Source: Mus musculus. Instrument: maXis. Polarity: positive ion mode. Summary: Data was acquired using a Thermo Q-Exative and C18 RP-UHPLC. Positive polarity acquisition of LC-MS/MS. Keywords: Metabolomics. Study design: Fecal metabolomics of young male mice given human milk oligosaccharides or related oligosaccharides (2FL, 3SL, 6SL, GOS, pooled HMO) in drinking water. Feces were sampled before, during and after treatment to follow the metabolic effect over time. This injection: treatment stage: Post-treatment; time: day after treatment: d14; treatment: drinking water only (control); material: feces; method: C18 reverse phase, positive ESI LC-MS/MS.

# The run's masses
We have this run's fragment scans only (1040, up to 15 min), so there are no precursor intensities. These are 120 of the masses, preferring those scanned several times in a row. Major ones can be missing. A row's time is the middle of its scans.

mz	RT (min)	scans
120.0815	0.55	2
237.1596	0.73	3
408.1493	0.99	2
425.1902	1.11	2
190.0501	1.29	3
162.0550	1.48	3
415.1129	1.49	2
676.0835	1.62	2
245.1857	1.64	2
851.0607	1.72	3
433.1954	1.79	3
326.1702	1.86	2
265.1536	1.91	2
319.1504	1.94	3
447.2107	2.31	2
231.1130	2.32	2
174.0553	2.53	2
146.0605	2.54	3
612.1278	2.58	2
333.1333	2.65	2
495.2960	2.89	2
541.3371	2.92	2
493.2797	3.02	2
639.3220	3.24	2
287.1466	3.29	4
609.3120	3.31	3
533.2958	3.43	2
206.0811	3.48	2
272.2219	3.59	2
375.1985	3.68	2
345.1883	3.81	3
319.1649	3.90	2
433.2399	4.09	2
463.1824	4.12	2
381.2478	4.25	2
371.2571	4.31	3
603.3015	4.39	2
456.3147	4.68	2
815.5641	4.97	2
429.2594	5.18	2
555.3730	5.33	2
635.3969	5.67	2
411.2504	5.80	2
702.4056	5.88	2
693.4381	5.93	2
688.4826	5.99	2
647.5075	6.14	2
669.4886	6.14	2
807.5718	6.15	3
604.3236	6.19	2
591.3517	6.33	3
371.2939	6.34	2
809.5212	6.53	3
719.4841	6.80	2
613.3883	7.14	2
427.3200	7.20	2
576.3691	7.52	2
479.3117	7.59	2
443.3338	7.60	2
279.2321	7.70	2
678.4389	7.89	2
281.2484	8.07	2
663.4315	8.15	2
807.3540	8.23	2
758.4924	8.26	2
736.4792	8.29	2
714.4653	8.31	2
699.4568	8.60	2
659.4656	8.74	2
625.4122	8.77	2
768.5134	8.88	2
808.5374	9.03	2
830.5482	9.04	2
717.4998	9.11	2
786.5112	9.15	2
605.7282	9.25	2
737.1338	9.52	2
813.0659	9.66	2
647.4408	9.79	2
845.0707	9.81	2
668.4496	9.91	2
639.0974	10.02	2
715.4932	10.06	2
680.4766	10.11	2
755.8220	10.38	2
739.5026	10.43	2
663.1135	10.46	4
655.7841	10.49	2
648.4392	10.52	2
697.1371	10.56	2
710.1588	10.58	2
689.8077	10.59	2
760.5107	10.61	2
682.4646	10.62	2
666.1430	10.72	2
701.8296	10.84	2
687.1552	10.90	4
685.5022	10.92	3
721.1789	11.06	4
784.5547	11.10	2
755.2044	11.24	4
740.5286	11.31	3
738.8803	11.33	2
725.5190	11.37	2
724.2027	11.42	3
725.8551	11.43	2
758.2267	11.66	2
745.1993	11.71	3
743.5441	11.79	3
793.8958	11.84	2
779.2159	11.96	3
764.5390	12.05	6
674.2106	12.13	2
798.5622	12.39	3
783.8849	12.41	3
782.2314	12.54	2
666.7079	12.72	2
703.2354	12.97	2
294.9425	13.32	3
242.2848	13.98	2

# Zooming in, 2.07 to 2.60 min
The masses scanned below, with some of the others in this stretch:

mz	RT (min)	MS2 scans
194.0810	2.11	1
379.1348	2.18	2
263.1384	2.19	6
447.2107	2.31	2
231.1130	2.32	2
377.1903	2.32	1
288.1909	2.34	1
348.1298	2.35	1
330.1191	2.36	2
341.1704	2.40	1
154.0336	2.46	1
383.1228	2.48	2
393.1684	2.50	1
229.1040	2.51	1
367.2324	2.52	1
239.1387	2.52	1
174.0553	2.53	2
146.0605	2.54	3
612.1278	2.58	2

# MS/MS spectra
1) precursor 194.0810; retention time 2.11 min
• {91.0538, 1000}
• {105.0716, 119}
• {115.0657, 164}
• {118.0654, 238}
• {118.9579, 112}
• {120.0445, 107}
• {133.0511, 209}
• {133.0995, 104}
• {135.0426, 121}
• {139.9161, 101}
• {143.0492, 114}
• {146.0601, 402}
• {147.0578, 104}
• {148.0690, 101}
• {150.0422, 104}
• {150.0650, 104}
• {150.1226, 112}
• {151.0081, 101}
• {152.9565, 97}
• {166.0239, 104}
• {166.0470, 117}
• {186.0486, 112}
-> Ion C10H12NO3+, likely [M+H]+ of C10H11NO3; structure open.
Assigned peaks: m/z 146.0601 C9H8NO+ loss of CH4O2 | m/z 133.0511 C8H7NO+• | m/z 120.0445 C7H6NO+ loss of C3H6O2 | m/z 118.0654 C8H8N+ loss of C2H4O3 | m/z 91.0538 C7H7+
Candidates for C10H11NO3 [M+H]+, with the chance of each: 0.06 4-Hydroxy-5-phenyltetrahydro-1,3-oxazin-2-one, O=C1NC(O)C(c2ccccc2)CO1 | 0.04 Phenylacetylglycine, O=C(O)CNC(=O)Cc1ccccc1 | 0.90 none of these

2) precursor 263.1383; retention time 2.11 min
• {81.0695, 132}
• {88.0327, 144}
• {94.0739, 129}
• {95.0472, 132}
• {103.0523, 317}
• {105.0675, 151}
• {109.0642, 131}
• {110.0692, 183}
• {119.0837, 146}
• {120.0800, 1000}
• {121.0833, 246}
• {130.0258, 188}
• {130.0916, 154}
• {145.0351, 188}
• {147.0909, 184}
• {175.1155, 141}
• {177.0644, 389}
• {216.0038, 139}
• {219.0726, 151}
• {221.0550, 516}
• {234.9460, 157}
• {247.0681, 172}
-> Ion C14H19N2O3+, likely [M+H]+ of C14H18N2O3; structure open. Much of the strong signal is not assigned to this ion.

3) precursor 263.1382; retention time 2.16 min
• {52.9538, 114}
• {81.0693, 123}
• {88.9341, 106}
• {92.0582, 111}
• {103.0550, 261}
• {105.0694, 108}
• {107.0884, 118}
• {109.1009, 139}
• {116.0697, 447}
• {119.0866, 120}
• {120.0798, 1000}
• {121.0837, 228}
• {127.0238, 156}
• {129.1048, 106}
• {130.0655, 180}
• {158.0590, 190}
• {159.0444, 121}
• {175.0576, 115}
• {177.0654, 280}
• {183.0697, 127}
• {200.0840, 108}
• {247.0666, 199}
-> Best ion formula, uncertain: C14H19N2O3+.
Assigned peaks: m/z 200.0840 C13H12O2+• | m/z 177.0654 C9H9N2O2+ loss of C5H10O | m/z 159.0444 C10H7O2+ | m/z 158.0590 C10H8NO+ | m/z 130.0655 C9H8N+ | m/z 120.0798 C8H10N+ | m/z 116.0697 C5H10NO2+ | m/z 109.1009 C8H13+ | m/z 105.0694 C8H9+ | m/z 103.0550 C8H7+ | m/z 81.0693 C6H9+

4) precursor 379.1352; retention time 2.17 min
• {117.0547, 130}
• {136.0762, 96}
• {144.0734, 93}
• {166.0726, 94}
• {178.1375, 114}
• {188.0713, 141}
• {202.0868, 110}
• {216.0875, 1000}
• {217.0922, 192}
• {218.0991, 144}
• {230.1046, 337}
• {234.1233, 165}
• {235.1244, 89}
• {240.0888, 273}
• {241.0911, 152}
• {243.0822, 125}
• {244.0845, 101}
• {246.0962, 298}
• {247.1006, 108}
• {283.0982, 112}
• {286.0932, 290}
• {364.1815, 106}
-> Candidate ion formulas, none certain: C15H27N2O5S2+ 0.09. Low-mass fragments fit 136.0762 C8H10NO+, 117.0547 C5H9O3+.

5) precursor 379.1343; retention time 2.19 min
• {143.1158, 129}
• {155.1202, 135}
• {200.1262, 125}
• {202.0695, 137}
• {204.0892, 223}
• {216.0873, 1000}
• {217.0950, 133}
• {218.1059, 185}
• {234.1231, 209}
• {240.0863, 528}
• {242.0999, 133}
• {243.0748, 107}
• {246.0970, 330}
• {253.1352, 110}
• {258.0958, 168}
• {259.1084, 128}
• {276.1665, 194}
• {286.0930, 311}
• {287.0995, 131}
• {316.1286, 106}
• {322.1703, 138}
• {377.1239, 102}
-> No annotation.

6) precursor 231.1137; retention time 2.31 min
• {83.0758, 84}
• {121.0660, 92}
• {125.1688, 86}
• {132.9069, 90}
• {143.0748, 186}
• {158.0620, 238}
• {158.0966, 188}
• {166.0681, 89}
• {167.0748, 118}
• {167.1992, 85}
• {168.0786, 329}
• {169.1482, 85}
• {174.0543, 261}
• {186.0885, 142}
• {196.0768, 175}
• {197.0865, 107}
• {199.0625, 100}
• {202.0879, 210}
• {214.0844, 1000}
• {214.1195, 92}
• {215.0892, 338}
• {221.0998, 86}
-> The ion is C13H15N2O2+. This scan alone may not settle the call.

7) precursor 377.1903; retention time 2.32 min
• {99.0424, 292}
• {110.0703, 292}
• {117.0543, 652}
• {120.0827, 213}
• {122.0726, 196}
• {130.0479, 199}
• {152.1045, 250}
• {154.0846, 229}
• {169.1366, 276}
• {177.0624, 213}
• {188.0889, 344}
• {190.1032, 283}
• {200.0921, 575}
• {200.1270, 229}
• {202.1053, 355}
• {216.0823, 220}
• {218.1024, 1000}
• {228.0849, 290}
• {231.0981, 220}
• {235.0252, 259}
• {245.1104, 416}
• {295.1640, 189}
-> Low-mass fragments fit 117.0543 C5H9O3+.

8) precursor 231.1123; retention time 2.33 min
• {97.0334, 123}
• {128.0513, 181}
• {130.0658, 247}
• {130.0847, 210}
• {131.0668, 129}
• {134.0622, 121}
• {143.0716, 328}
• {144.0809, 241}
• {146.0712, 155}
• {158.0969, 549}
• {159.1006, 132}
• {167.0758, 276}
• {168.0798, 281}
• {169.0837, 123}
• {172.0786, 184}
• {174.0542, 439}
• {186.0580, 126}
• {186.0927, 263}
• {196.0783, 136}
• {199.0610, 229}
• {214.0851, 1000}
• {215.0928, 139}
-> Ion C13H15N2O2+, likely [M+H]+ of C13H14N2O2; structure open.
Assigned peaks: m/z 215.0928 C13H13NO2+• | m/z 214.0851 C13H12NO2+ loss of NH3 | m/z 174.0542 C10H8NO2+ loss of C3H7N | m/z 168.0798 C12H10N+ loss of CH5NO2 | m/z 158.0969 C11H12N+ loss of C2H3NO2 | m/z 144.0809 C10H10N+ loss of C3H5NO2 | m/z 130.0658 C9H8N+

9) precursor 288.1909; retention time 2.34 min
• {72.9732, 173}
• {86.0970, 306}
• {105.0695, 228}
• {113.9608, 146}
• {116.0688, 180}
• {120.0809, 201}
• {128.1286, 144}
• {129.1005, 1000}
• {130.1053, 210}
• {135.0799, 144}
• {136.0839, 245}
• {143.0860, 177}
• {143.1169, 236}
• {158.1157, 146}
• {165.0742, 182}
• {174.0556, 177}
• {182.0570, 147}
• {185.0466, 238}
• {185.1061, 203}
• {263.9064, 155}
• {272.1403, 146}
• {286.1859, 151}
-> The ion is C13H26N3O4+. This scan alone may not settle the call.

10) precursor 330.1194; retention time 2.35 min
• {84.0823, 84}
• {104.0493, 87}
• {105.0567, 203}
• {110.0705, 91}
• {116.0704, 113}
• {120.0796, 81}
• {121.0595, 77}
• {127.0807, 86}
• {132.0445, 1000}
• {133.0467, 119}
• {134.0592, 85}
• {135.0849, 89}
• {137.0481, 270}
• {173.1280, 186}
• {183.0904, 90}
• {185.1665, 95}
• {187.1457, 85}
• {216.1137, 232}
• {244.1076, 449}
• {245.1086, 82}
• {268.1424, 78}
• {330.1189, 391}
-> Best ion formula, uncertain: C15H16N5O4+. This scan alone may not settle the call.
Assigned peaks: m/z 330.1189 precursor | m/z 244.1076 C13H14N3O2+ loss of C2H2N2O2 | m/z 216.1137 C12H14N3O+ | m/z 183.0904 C12H11N2+ | m/z 137.0481 C7H7NO2+• | m/z 134.0592 C8H8NO+ | m/z 132.0445 C8H6NO+ | m/z 120.0796 C8H10N+ | m/z 116.0704 C5H10NO2+ | m/z 110.0705 C5H8N3+ | m/z 105.0567 C7H7N+• | m/z 104.0493 C7H6N+

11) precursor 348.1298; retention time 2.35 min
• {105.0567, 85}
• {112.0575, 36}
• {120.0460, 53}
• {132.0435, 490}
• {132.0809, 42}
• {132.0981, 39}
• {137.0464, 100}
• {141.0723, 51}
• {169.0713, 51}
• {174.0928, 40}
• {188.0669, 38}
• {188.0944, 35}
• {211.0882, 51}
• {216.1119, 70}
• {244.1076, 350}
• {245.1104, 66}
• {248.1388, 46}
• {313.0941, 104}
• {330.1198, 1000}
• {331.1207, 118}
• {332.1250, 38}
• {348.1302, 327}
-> Neutral losses: H2O to 330.1198, H2O + NH3 to 313.0941.

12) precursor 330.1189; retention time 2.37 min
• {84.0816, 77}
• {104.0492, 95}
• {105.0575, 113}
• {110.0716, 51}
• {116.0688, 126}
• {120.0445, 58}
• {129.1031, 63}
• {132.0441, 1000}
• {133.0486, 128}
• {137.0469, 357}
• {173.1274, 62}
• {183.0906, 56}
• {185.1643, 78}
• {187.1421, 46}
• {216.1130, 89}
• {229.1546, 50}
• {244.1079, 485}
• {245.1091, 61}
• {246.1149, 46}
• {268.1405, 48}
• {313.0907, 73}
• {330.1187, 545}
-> Best ion formula, uncertain: C15H16N5O4+. This scan alone may not settle the call.
Assigned peaks: m/z 330.1187 precursor | m/z 313.0907 C15H13N4O4+ loss of NH3 | m/z 244.1079 C13H14N3O2+ loss of C2H2N2O2 | m/z 216.1130 C12H14N3O+ | m/z 183.0906 C12H11N2+ | m/z 137.0469 C7H7NO2+• | m/z 132.0441 C8H6NO+ | m/z 120.0445 C7H6NO+ | m/z 110.0716 C5H8N3+ | m/z 105.0575 C7H7N+• | m/z 104.0492 C7H6N+ | m/z 84.0816 C5H10N+

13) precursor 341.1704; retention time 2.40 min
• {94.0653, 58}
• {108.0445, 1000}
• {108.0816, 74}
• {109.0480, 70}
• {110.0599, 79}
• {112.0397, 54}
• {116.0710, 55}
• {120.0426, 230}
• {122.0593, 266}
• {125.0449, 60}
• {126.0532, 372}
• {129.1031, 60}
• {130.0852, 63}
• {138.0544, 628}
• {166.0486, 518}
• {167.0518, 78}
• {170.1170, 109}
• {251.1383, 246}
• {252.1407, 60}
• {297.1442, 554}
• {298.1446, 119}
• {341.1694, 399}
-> Low-mass fragments fit 129.1031 C6H13N2O+, 116.0710 C5H10NO2+, 112.0397 C5H6NO2+, 108.0816 C7H10N+, 94.0653 C6H8N+.

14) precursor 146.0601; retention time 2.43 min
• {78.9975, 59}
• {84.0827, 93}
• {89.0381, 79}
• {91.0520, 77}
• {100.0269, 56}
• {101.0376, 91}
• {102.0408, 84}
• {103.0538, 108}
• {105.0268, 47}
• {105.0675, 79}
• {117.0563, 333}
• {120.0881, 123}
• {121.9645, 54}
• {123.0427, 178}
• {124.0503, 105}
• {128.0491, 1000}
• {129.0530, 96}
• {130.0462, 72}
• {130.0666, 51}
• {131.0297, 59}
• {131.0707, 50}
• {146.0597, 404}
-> The ion is C9H8NO+.
Assigned peaks: m/z 146.0597 precursor | m/z 128.0491 C9H6N+ loss of H2O | m/z 117.0563 C8H7N+• | m/z 103.0538 C8H7+ loss of HNCO | m/z 101.0376 C8H5+ loss of CH3NO | m/z 89.0381 C7H5+ loss of C2H3NO

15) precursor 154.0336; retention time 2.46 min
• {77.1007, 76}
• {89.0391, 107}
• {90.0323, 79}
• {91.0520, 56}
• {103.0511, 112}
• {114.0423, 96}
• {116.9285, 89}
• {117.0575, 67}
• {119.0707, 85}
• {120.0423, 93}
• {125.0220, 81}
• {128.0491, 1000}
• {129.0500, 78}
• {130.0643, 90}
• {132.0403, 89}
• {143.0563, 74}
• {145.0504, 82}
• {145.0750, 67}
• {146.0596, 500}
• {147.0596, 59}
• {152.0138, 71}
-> Low-mass fragments fit 89.0391 C7H5+.

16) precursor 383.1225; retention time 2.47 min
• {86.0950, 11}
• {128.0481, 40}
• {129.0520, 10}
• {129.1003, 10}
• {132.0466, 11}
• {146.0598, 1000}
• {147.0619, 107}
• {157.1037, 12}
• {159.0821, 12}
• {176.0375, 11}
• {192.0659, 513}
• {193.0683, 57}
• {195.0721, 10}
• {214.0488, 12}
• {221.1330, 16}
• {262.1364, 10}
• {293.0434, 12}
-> The ion is C20H19N2O6+.
Assigned peaks: m/z 192.0659 C10H10NO3+ | m/z 146.0598 C9H8NO+

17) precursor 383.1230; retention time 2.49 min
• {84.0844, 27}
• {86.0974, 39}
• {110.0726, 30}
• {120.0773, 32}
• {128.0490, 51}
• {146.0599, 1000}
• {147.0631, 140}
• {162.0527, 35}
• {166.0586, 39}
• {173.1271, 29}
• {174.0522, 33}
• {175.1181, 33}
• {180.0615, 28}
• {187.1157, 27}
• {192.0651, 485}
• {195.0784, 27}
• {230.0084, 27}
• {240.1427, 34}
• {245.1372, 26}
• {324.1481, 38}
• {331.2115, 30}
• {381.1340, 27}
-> The ion is C20H19N2O6+.
Assigned peaks: m/z 192.0651 C10H10NO3+ | m/z 146.0599 C9H8NO+ | m/z 128.0490 C9H6N+

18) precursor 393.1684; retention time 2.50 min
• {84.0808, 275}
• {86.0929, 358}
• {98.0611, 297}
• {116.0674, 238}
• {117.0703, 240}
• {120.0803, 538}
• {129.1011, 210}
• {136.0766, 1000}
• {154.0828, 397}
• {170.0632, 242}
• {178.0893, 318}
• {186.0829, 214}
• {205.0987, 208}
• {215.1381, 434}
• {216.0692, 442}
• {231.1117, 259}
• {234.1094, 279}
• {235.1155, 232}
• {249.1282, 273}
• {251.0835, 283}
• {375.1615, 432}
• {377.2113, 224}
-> Low-mass fragments fit 136.0766 C8H10NO+, 120.0803 C8H10N+, 117.0703 C9H9+, 84.0808 C5H10N+. Often a marker: 136.0766 (tyrosine immonium), 120.0803 (phenylalanine immonium), 84.0808 (lysine or pipecolate immonium); isomers are possible.

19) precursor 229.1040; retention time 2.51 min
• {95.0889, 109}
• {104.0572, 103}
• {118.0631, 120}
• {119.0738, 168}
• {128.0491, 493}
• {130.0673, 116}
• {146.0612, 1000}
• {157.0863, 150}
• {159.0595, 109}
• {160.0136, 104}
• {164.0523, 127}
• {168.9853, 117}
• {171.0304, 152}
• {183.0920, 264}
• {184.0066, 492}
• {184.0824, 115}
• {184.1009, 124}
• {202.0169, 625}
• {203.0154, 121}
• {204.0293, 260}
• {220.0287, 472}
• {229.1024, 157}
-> Neutral losses: CH3NO to 184.0824.

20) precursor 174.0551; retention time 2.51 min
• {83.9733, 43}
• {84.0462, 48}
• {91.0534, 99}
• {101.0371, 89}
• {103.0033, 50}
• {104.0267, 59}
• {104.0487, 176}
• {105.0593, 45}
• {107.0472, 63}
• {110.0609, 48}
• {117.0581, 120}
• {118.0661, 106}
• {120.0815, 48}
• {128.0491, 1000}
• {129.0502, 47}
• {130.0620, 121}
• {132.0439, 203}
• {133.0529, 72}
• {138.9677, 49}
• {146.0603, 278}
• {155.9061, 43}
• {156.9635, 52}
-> The ion is C10H8NO2+.
Assigned peaks: m/z 146.0603 C9H8NO+ loss of CO | m/z 132.0439 C8H6NO+ loss of C2H2O | m/z 128.0491 C9H6N+ loss of CH2O2 | m/z 118.0661 C8H8N+ loss of C2O2 | m/z 117.0581 C8H7N+• | m/z 104.0487 C7H6N+ loss of C3H2O2 | m/z 91.0534 C7H7+ loss of C3HNO2

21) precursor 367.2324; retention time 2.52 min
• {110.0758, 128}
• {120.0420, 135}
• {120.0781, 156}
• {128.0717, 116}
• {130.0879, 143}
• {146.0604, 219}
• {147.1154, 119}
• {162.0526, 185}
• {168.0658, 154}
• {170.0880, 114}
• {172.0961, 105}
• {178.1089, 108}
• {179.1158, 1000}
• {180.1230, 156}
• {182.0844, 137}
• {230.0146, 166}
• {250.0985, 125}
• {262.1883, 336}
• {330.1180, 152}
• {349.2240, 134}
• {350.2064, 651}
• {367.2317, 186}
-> Best ion formula, uncertain: C18H31N4O4+.
Assigned peaks: m/z 367.2317 precursor | m/z 350.2064 C18H28N3O4+ loss of NH3 | m/z 349.2240 C18H29N4O3+ loss of H2O | m/z 182.0844 C12H10N2+• | m/z 180.1230 C7H18NO4+ | m/z 178.1089 C10H14N2O+• | m/z 172.0961 C8H14NO3+ | m/z 168.0658 C8H10NO3+ | m/z 162.0526 C7H6N4O+• | m/z 146.0604 C9H8NO+

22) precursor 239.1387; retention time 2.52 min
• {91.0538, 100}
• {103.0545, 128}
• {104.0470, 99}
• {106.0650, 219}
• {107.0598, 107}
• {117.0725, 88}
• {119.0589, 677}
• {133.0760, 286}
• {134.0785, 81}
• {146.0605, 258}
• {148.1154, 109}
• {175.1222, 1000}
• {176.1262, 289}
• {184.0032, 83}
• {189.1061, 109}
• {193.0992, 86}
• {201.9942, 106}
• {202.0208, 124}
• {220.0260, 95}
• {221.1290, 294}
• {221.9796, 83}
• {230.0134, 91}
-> Ion C12H19N2O3+, likely [M+H]+ of C12H18N2O3; structure open.
Assigned peaks: m/z 221.1290 C12H17N2O2+ loss of H2O | m/z 175.1222 C11H15N2+ loss of CH2O2 + H2O | m/z 146.0605 C9H8NO+ | m/z 133.0760 C8H9N2+ | m/z 107.0598 C6H7N2+ | m/z 106.0650 C7H8N+ | m/z 103.0545 C8H7+ | m/z 91.0538 C7H7+

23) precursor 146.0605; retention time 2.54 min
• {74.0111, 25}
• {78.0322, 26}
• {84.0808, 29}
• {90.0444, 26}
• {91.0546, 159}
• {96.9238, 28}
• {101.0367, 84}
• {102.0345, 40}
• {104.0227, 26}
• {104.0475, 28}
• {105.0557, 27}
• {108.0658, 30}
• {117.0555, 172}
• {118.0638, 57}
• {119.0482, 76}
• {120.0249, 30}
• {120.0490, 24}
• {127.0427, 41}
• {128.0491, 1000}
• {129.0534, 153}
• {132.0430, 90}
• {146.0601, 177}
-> The ion is C9H8NO+. This scan alone may not settle the call.
Assigned peaks: m/z 146.0601 precursor | m/z 128.0491 C9H6N+ loss of H2O | m/z 119.0482 C8H7O+ loss of HCN | m/z 102.0345 C7H4N+ loss of C2H4O | m/z 91.0546 C7H7+ loss of C2HNO

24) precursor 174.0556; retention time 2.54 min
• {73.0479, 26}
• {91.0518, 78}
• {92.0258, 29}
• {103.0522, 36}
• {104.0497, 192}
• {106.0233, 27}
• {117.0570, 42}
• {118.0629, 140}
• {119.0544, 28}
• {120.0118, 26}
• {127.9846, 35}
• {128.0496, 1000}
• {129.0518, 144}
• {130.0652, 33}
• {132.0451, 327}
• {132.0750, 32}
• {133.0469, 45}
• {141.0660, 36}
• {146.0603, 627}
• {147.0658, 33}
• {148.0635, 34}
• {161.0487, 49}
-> The ion is C10H8NO2+.
Assigned peaks: m/z 146.0603 C9H8NO+ loss of CO | m/z 132.0451 C8H6NO+ loss of C2H2O | m/z 128.0496 C9H6N+ loss of CH2O2 | m/z 104.0497 C7H6N+ loss of C3H2O2

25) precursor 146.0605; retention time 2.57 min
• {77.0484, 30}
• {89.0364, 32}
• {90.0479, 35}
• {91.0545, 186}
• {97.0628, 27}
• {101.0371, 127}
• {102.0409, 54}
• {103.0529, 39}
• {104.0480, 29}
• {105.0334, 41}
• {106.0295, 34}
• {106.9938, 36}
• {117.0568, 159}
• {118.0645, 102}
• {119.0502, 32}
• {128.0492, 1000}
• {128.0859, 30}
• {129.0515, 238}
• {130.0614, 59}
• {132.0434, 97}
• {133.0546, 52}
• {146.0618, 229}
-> The ion is C9H8NO+. This scan alone may not settle the call.
Assigned peaks: m/z 132.0434 C8H6NO+ loss of CH2 | m/z 128.0492 C9H6N+ loss of H2O | m/z 118.0645 C8H8N+ loss of CO | m/z 117.0568 C8H7N+• | m/z 105.0334 C7H5O+ loss of C2H3N | m/z 91.0545 C7H7+ loss of C2HNO

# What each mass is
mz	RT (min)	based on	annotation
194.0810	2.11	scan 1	probably C10H11NO3 [M+H]+
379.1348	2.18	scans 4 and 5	unlabelled
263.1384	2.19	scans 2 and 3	probably C14H18N2O3 [M+H]+ (the spectrum may be mixed)
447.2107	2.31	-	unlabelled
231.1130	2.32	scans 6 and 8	probably C13H14N2O2 [M+H]+
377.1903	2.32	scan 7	unlabelled
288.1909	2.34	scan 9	probably C13H26N3O4+
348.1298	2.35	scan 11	unlabelled
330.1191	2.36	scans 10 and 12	tentatively C15H16N5O4+
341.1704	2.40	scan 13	unlabelled
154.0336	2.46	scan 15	unlabelled
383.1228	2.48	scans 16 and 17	C20H19N2O6+
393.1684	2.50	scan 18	unlabelled
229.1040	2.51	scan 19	unlabelled
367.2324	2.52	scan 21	tentatively C18H31N4O4+
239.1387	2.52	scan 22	probably C12H18N2O3 [M+H]+
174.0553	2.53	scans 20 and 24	C10H8NO2+
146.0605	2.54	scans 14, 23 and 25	C9H8NO+
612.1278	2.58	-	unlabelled